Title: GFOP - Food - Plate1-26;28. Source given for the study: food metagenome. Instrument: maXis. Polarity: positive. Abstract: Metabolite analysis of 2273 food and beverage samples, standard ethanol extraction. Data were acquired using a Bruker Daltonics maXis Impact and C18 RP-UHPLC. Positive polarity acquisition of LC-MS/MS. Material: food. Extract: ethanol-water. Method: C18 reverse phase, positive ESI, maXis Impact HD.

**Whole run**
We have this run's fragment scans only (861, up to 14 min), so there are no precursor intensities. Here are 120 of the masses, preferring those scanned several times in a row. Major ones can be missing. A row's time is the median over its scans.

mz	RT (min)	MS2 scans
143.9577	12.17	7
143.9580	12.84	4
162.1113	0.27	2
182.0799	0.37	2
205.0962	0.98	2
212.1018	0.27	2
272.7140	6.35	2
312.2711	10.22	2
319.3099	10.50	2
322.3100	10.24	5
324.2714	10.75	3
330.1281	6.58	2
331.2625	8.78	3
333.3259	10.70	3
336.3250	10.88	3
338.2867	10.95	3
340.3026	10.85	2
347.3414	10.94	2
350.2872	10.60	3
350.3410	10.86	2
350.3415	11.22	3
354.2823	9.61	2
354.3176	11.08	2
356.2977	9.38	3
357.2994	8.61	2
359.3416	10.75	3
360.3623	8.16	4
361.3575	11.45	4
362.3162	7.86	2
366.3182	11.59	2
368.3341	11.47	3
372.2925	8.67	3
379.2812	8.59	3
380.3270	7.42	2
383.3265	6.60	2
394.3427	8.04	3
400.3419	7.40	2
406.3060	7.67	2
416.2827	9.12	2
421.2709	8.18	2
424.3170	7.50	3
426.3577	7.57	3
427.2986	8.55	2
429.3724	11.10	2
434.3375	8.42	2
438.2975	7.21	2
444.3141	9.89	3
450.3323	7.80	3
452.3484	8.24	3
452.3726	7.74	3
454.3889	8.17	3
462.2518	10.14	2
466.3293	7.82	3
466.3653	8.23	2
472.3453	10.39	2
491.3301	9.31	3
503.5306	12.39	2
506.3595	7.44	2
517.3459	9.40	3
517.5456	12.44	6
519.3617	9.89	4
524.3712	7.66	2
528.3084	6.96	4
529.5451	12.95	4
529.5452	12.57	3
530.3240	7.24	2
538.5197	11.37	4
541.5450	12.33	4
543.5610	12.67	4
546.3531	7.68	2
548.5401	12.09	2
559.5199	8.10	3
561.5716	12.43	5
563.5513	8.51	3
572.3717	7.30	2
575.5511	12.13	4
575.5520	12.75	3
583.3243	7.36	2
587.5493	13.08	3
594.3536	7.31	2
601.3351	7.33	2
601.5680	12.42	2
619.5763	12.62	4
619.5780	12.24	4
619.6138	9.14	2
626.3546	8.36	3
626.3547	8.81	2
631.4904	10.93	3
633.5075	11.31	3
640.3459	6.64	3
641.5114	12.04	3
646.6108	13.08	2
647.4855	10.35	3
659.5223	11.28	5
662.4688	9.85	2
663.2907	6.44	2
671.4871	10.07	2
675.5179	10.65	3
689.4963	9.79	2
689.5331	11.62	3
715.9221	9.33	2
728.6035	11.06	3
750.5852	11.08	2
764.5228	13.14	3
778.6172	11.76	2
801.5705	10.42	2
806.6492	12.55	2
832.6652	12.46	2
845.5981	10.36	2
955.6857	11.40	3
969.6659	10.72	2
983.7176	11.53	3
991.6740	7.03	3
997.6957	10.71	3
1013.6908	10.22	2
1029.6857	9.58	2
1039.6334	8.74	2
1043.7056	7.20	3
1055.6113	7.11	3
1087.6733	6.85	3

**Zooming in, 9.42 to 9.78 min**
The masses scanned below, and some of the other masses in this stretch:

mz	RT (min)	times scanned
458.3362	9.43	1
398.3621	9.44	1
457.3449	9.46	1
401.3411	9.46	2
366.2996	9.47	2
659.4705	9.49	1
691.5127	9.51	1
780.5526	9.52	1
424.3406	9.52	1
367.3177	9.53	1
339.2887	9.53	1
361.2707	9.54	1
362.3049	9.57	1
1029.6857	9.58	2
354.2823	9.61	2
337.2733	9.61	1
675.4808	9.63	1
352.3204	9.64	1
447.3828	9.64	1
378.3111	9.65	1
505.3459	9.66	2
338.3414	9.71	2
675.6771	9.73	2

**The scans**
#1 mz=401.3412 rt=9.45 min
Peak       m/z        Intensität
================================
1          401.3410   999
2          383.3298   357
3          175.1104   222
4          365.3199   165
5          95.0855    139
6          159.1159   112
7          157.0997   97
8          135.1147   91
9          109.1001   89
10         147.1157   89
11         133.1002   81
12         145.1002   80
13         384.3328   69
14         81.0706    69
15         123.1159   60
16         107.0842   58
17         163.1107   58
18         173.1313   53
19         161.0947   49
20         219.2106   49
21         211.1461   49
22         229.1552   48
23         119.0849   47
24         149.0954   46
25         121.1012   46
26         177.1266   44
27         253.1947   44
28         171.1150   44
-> C27H45O2+; most likely C27H44O2 as [M+H]+. No structure assigned.
Peaks: m/z 95.0855 C7H11+; m/z 107.0842 C8H11+; m/z 109.1001 C8H13+; m/z 119.0849 C9H11+; m/z 121.1012 C9H13+; m/z 123.1159 C9H15+; m/z 133.1002 C10H13+; m/z 145.1002 C11H13+; m/z 147.1157 C11H15+; m/z 149.0954 C10H13O+; m/z 157.0997 C12H13+; m/z 159.1159 C12H15+; m/z 161.0947 C11H13O+; m/z 163.1107 C11H15O+; m/z 171.1150 C13H15+; m/z 173.1313 C13H17+; m/z 175.1104 C12H15O+; m/z 177.1266 C12H17O+; m/z 211.1461 C16H19+; m/z 219.2106 C16H27+ (C11H18O2 lost); m/z 365.3199 C27H41+ (2 H2O lost); m/z 383.3298 C27H43O+ (H2O lost); m/z 401.3410 precursor
Possible structures for C27H44O2 [M+H]+ (probability): 7-Oxocholesterol, CC(C)CCCC(C)C1CCC2C3C(=O)C=C4CC(O)CCC4(C)C3CCC12C (0.25); alfacalcidol, C=C1C(=CC=C2CCCC3(C)C2CCC3C(C)CCCC(C)C)CC(O)CC1O (0.16); C=C1CC(O)C(O)CC1=CC=C1CCCC2(C)C1CCC2C(C)CCCC(C)C (0.06); 5.alpha.Cholest-7-ene-3.beta.ol-6-one, CC(C)CCCC(C)C1CCC2C3=CC(=O)C4CC(O)CCC4(C)C3CCC21C (0.06); cholesta-5,7-dien-3beta,4beta-diol, CC(C)CCCC(C)C1CCC2C3=CC=C4C(O)C(O)CCC4(C)C3CCC21C (0.05); something else (0.42)

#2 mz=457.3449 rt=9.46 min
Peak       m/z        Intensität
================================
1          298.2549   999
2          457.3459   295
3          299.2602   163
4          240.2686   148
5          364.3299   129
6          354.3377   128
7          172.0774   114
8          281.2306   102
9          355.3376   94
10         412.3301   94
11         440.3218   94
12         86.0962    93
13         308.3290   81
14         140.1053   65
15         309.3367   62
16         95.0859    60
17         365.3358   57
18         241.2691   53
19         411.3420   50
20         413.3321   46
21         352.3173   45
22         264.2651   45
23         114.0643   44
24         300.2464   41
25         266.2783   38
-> Ranked ion formulas (unconfirmed): C25H49N2O3S+, score 0.65. Top candidate: [M+H]+ of C25H48N2O3S. If C25H49N2O3S+: fragment formulas: 355.3376 C23H47S+, 352.3173 C22H42NO2+, 308.3290 C21H42N+, 298.2549 C18H36NS+, 172.0774 C8H14NOS+, 140.1053 C8H14NO+, 95.0859 C7H11+, 86.0962 C5H12N+.

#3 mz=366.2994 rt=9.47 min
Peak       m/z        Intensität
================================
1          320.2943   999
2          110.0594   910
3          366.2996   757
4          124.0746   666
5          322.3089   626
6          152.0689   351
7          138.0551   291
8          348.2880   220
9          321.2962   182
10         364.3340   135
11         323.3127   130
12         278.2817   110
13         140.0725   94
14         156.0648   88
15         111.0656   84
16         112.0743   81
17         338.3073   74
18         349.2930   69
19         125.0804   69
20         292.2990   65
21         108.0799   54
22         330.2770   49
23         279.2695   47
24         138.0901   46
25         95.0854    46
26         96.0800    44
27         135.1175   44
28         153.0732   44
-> C22H40NO3+; most likely C22H39NO3 as [M+H]+. No structure assigned.
Peaks: m/z 95.0854 C7H11+; m/z 96.0800 C6H10N+; m/z 108.0799 C7H10N+; m/z 110.0594 C6H8NO+; m/z 112.0743 C6H10NO+; m/z 124.0746 C7H10NO+; m/z 138.0551 C7H8NO2+; m/z 138.0901 C8H12NO+; m/z 152.0689 C8H10NO2+; m/z 156.0648 C7H10NO3+; m/z 278.2817 C19H36N+ (C3H4O3 lost); m/z 292.2990 C20H38N+ (C2H2O3 lost); m/z 320.2943 C21H38NO+ (CH2O2 lost); m/z 322.3089 C21H40NO+ (CO2 lost); m/z 330.2770 C22H36NO+ (2 H2O lost); m/z 348.2880 C22H38NO2+ (H2O lost); m/z 366.2996 precursor

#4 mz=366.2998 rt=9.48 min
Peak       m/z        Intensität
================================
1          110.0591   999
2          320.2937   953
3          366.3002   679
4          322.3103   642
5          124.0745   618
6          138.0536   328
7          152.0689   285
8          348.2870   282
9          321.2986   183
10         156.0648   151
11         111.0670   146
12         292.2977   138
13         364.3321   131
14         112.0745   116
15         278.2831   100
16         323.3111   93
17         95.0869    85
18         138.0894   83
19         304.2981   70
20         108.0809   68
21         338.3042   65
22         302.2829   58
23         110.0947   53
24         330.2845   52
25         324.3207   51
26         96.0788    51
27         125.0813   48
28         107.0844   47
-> C22H40NO3+; most likely C22H39NO3 as [M+H]+. No structure assigned.
Peaks: m/z 107.0844 C8H11+; m/z 108.0809 C7H10N+; m/z 110.0591 C6H8NO+; m/z 112.0745 C6H10NO+; m/z 124.0745 C7H10NO+; m/z 138.0536 C7H8NO2+; m/z 152.0689 C8H10NO2+; m/z 156.0648 C7H10NO3+; m/z 278.2831 C19H36N+ (C3H4O3 lost); m/z 292.2977 C20H38N+ (C2H2O3 lost); m/z 302.2829 C21H36N+ (CH2O2 + H2O lost); m/z 304.2981 C21H38N+ (CH2O3 lost); m/z 320.2937 C21H38NO+ (CH2O2 lost); m/z 322.3103 C21H40NO+ (CO2 lost); m/z 338.3042 C21H40NO2+ (CO lost); m/z 348.2870 C22H38NO2+ (H2O lost); m/z 366.3002 precursor

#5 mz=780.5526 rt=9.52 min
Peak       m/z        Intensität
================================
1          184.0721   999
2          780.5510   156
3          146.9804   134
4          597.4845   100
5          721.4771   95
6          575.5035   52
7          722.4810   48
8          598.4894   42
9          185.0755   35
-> Best ion formula, uncertain: C42H80NNaO8P+. Likely class: Glycerophospholipids.
Peaks: m/z 146.9804 C2H5NaO4P+; m/z 721.4771 C39H71NaO8P+ (C3H9N lost); m/z 780.5510 precursor

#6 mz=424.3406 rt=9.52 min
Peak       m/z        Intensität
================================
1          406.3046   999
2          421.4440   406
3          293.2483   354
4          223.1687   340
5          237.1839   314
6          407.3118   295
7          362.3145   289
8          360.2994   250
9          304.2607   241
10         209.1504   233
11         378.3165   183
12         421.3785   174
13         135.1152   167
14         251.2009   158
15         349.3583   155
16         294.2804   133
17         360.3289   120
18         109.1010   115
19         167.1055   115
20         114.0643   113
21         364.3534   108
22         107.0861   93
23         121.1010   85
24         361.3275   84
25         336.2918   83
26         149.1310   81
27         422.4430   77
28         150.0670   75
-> Neutral losses: NH3 to 407.3118. Low-mass fragments fit 149.1310 C11H17+, 121.1010 C9H13+, 109.1010 C8H13+.

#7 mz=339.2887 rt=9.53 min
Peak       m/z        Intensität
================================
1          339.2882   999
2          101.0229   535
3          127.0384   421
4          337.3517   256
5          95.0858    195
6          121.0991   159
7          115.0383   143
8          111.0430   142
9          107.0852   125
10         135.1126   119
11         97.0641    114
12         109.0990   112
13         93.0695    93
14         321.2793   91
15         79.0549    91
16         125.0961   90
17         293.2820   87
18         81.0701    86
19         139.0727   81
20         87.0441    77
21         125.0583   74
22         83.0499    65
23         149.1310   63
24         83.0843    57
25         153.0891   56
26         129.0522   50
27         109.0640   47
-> The ion is C21H39O3+.
Peaks: m/z 81.0701 C6H9+; m/z 83.0843 C6H11+; m/z 87.0441 C4H7O2+; m/z 93.0695 C7H9+; m/z 95.0858 C7H11+; m/z 97.0641 C6H9O+; m/z 101.0229 C4H5O3+; m/z 107.0852 C8H11+; m/z 109.0640 C7H9O+; m/z 111.0430 C6H7O2+; m/z 115.0383 C5H7O3+; m/z 125.0583 C7H9O2+; m/z 125.0961 C8H13O+; m/z 127.0384 C6H7O3+; m/z 149.1310 C11H17+ (C10H22O3 lost); m/z 293.2820 C20H37O+ (CH2O2 lost); m/z 339.2882 precursor
Possible structures for C21H38O3 [M+H]+ (probability): Glycidyl oleate, CCCCCCCCC=CCCCCCCCC(=O)OCC1CO1 (0.11); something else (0.89)

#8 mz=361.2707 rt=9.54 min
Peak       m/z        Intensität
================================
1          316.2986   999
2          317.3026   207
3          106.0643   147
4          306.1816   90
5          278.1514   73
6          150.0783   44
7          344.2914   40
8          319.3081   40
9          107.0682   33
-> The ion is C21H38NaO3+. This ion alone may not settle the call. Much of the strong signal is not assigned to this ion.

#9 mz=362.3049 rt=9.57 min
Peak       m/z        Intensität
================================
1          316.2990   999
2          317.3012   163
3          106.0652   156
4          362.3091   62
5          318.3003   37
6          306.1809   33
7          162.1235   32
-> The ion is C23H40NO2+.
Peaks: m/z 106.0652 C7H8N+; m/z 316.2990 C22H38N+ (CH2O2 lost)

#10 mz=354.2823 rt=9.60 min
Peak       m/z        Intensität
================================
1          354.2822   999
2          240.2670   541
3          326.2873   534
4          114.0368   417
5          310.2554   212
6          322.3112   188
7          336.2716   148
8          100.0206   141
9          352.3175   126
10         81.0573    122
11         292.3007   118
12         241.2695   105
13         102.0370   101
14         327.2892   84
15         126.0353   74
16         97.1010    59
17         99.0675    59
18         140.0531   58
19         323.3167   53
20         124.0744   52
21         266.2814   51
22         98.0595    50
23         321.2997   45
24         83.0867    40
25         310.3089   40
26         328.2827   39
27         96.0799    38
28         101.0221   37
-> Best ion formula, uncertain: C21H40NOS+.
Peaks: m/z 96.0799 C6H10N+; m/z 97.1010 C7H13+; m/z 98.0595 C5H8NO+; m/z 100.0206 C4H6NS+; m/z 102.0370 C4H8NS+; m/z 114.0368 C5H8NS+; m/z 124.0744 C7H10NO+; m/z 240.2670 C16H34N+ (C5H6OS lost); m/z 266.2814 C18H36N+ (C3H4OS lost); m/z 310.2554 C19H36NS+ (C2H4O lost); m/z 310.3089 C20H40NO+ (CS lost); m/z 326.2873 C20H40NS+ (CO lost); m/z 336.2716 C21H38NS+ (H2O lost); m/z 354.2822 precursor

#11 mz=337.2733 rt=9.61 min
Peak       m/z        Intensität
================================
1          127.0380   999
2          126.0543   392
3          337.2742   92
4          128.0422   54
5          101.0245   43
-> Best ion formula, uncertain: C21H37O3+.
Peaks: m/z 127.0380 C6H7O3+; m/z 337.2742 precursor

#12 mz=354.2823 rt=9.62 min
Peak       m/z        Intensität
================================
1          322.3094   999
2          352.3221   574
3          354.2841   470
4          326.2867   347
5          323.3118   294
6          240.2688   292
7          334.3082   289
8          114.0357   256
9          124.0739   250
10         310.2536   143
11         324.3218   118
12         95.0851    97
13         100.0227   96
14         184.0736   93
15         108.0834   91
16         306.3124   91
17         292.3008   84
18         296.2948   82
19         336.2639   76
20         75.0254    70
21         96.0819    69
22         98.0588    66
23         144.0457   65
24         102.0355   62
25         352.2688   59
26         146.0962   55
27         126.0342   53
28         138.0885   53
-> Neutral losses: CO to 326.2867. Low-mass fragments fit 146.0962 C10H12N+, 95.0851 C7H11+.

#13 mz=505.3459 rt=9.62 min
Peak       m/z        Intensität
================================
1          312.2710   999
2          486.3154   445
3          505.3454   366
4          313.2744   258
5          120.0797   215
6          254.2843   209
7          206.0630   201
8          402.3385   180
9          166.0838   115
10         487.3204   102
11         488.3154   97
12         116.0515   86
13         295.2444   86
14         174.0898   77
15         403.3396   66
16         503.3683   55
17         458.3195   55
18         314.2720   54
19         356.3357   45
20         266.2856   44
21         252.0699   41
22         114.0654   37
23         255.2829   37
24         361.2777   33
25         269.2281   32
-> C29H49N2O3S+; most likely C29H48N2O3S as [M+H]+. No structure assigned. Likely class: Carboxylic acids and derivatives.
Peaks: m/z 116.0515 C5H10NS+; m/z 120.0797 C8H10N+; m/z 174.0898 C11H12NO+; m/z 206.0630 C11H12NOS+; m/z 295.2444 C19H35S+; m/z 312.2710 C19H38NS+ (C10H11NO3 lost); m/z 488.3154 C29H46NO3S+ (NH3 lost); m/z 505.3454 precursor
Possible structures for C29H48N2O3S [M+H]+ (probability): CCCCCCCCCCCCCCCCC1NC(C(=O)NC(Cc2ccccc2)C(=O)O)CS1 (in silico) (0.16); something else (0.84)

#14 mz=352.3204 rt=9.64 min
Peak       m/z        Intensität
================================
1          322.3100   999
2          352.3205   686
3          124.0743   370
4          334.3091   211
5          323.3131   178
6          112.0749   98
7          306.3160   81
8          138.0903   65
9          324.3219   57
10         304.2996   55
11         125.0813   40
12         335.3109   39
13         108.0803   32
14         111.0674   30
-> The ion is C22H42NO2+.
Peaks: m/z 112.0749 C6H10NO+; m/z 124.0743 C7H10NO+; m/z 138.0903 C8H12NO+; m/z 304.2996 C21H38N+ (CH4O2 lost); m/z 322.3100 C21H40NO+ (CH2O lost); m/z 334.3091 C22H40NO+ (H2O lost)

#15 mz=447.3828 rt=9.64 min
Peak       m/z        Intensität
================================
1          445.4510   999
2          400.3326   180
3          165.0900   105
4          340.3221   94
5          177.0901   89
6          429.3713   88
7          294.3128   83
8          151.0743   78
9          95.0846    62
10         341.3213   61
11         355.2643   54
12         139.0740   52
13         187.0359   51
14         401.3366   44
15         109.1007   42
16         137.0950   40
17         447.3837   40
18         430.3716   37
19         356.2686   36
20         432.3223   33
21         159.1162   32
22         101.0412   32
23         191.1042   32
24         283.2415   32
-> Best ion formula, uncertain: C29H51O3+. Much of the strong signal is not assigned to this ion.

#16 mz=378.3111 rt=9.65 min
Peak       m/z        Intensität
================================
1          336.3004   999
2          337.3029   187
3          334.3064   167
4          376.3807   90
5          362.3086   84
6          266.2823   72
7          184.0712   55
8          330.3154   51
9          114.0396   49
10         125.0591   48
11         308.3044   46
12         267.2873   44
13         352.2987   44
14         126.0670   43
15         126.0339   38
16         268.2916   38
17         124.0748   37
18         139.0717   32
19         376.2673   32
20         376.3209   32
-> Ranked ion formulas (unconfirmed): C22H40N3O2+, score 0.12.

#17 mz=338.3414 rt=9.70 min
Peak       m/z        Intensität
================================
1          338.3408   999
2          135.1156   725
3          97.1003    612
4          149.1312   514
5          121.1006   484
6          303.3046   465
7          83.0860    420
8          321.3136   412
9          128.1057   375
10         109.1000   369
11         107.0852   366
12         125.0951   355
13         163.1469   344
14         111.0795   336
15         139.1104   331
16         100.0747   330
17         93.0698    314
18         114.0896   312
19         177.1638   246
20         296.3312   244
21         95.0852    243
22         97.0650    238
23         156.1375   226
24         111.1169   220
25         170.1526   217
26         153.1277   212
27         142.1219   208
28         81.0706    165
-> C22H44NO+; most likely C22H43NO as [M+H]+. No structure assigned. Likely class: Fatty Acyls.
Peaks: m/z 83.0860 C6H11+; m/z 93.0698 C7H9+; m/z 95.0852 C7H11+; m/z 97.0650 C6H9O+; m/z 97.1003 C7H13+; m/z 100.0747 C5H10NO+; m/z 107.0852 C8H11+; m/z 109.1000 C8H13+; m/z 111.0795 C7H11O+; m/z 111.1169 C8H15+; m/z 121.1006 C9H13+; m/z 125.0951 C8H13O+; m/z 128.1057 C7H14NO+; m/z 135.1156 C10H15+; m/z 139.1104 C9H15O+ (C13H29N lost); m/z 142.1219 C8H16NO+ (C14H28 lost); m/z 149.1312 C11H17+; m/z 156.1375 C9H18NO+ (C13H26 lost); m/z 163.1469 C12H19+; m/z 170.1526 C10H20NO+ (C12H24 lost); m/z 321.3136 C22H41O+ (NH3 lost); m/z 338.3408 precursor

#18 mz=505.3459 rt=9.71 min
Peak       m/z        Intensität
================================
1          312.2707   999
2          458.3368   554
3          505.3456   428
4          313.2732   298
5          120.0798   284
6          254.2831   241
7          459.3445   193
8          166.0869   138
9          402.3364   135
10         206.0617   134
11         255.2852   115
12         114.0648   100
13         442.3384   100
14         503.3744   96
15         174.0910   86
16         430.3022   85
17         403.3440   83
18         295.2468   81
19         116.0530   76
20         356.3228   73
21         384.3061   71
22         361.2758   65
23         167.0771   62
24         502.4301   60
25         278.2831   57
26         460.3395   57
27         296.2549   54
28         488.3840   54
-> C29H49N2O3S+; most likely C29H48N2O3S as [M+H]+. No structure assigned. Likely class: Carboxylic acids and derivatives.
Peaks: m/z 116.0530 C5H10NS+; m/z 120.0798 C8H10N+; m/z 174.0910 C11H12NO+; m/z 206.0617 C11H12NOS+; m/z 254.2831 C17H36N+; m/z 278.2831 C19H36N+; m/z 312.2707 C19H38NS+ (C10H11NO3 lost); m/z 361.2758 C20H41O3S+ (C9H8N2 lost); m/z 505.3456 precursor
Possible structures for C29H48N2O3S [M+H]+ (probability): CCCCCCCCCCCCCCCCC1NC(C(=O)NC(Cc2ccccc2)C(=O)O)CS1 (in silico) (0.16); something else (0.84)

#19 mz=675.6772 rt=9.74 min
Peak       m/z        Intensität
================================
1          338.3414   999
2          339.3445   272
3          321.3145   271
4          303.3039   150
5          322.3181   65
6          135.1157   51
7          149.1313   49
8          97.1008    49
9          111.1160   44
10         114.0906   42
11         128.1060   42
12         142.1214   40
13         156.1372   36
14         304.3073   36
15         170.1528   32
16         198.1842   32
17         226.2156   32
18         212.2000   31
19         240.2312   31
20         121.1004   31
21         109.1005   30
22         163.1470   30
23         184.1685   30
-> Elutes with scan 17, and together they fit one molecule, C22H43NO, as [M+H]+ there and [2M+H]+ here. The ion is then C44H87N2O2+.
Peaks: m/z 97.1008 C7H13+; m/z 111.1160 C8H15+; m/z 114.0906 C6H12NO+; m/z 128.1060 C7H14NO+; m/z 135.1157 C10H15+; m/z 142.1214 C8H16NO+; m/z 149.1313 C11H17+; m/z 303.3039 C22H39+; m/z 321.3145 C22H41O+; m/z 338.3414 C22H44NO+

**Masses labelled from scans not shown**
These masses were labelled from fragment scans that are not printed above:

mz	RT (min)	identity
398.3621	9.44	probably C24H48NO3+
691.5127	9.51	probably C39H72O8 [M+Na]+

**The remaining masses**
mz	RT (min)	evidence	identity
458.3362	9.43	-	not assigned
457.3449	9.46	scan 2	not assigned
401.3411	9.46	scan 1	probably C27H44O2 [M+H]+
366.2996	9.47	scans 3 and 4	probably C22H39NO3 [M+H]+
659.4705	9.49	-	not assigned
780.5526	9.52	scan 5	tentatively C42H80NNaO8P+
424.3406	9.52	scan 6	not assigned
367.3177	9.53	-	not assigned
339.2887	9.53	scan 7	C21H39O3+
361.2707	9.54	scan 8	probably C21H38NaO3+ (the spectrum may be mixed)
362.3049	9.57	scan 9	C23H40NO2+
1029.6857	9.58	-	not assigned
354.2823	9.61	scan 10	tentatively C21H40NOS+
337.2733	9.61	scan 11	tentatively C21H37O3+
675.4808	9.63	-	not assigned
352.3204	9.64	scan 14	C22H42NO2+
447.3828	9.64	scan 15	tentatively C29H51O3+ (the spectrum may be mixed)
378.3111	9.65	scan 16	not assigned
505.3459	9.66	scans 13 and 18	probably C29H48N2O3S [M+H]+
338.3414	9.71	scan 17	probably C22H43NO [M+H]+
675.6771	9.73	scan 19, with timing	probably [2M+H]+ of the molecule that gives 338.3414 (C22H43NO)

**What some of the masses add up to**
- At 9.71 min, 2 masses probably come from one molecule, C22H43NO: 338.3414 [M+H]+ and 675.6771 [2M+H]+.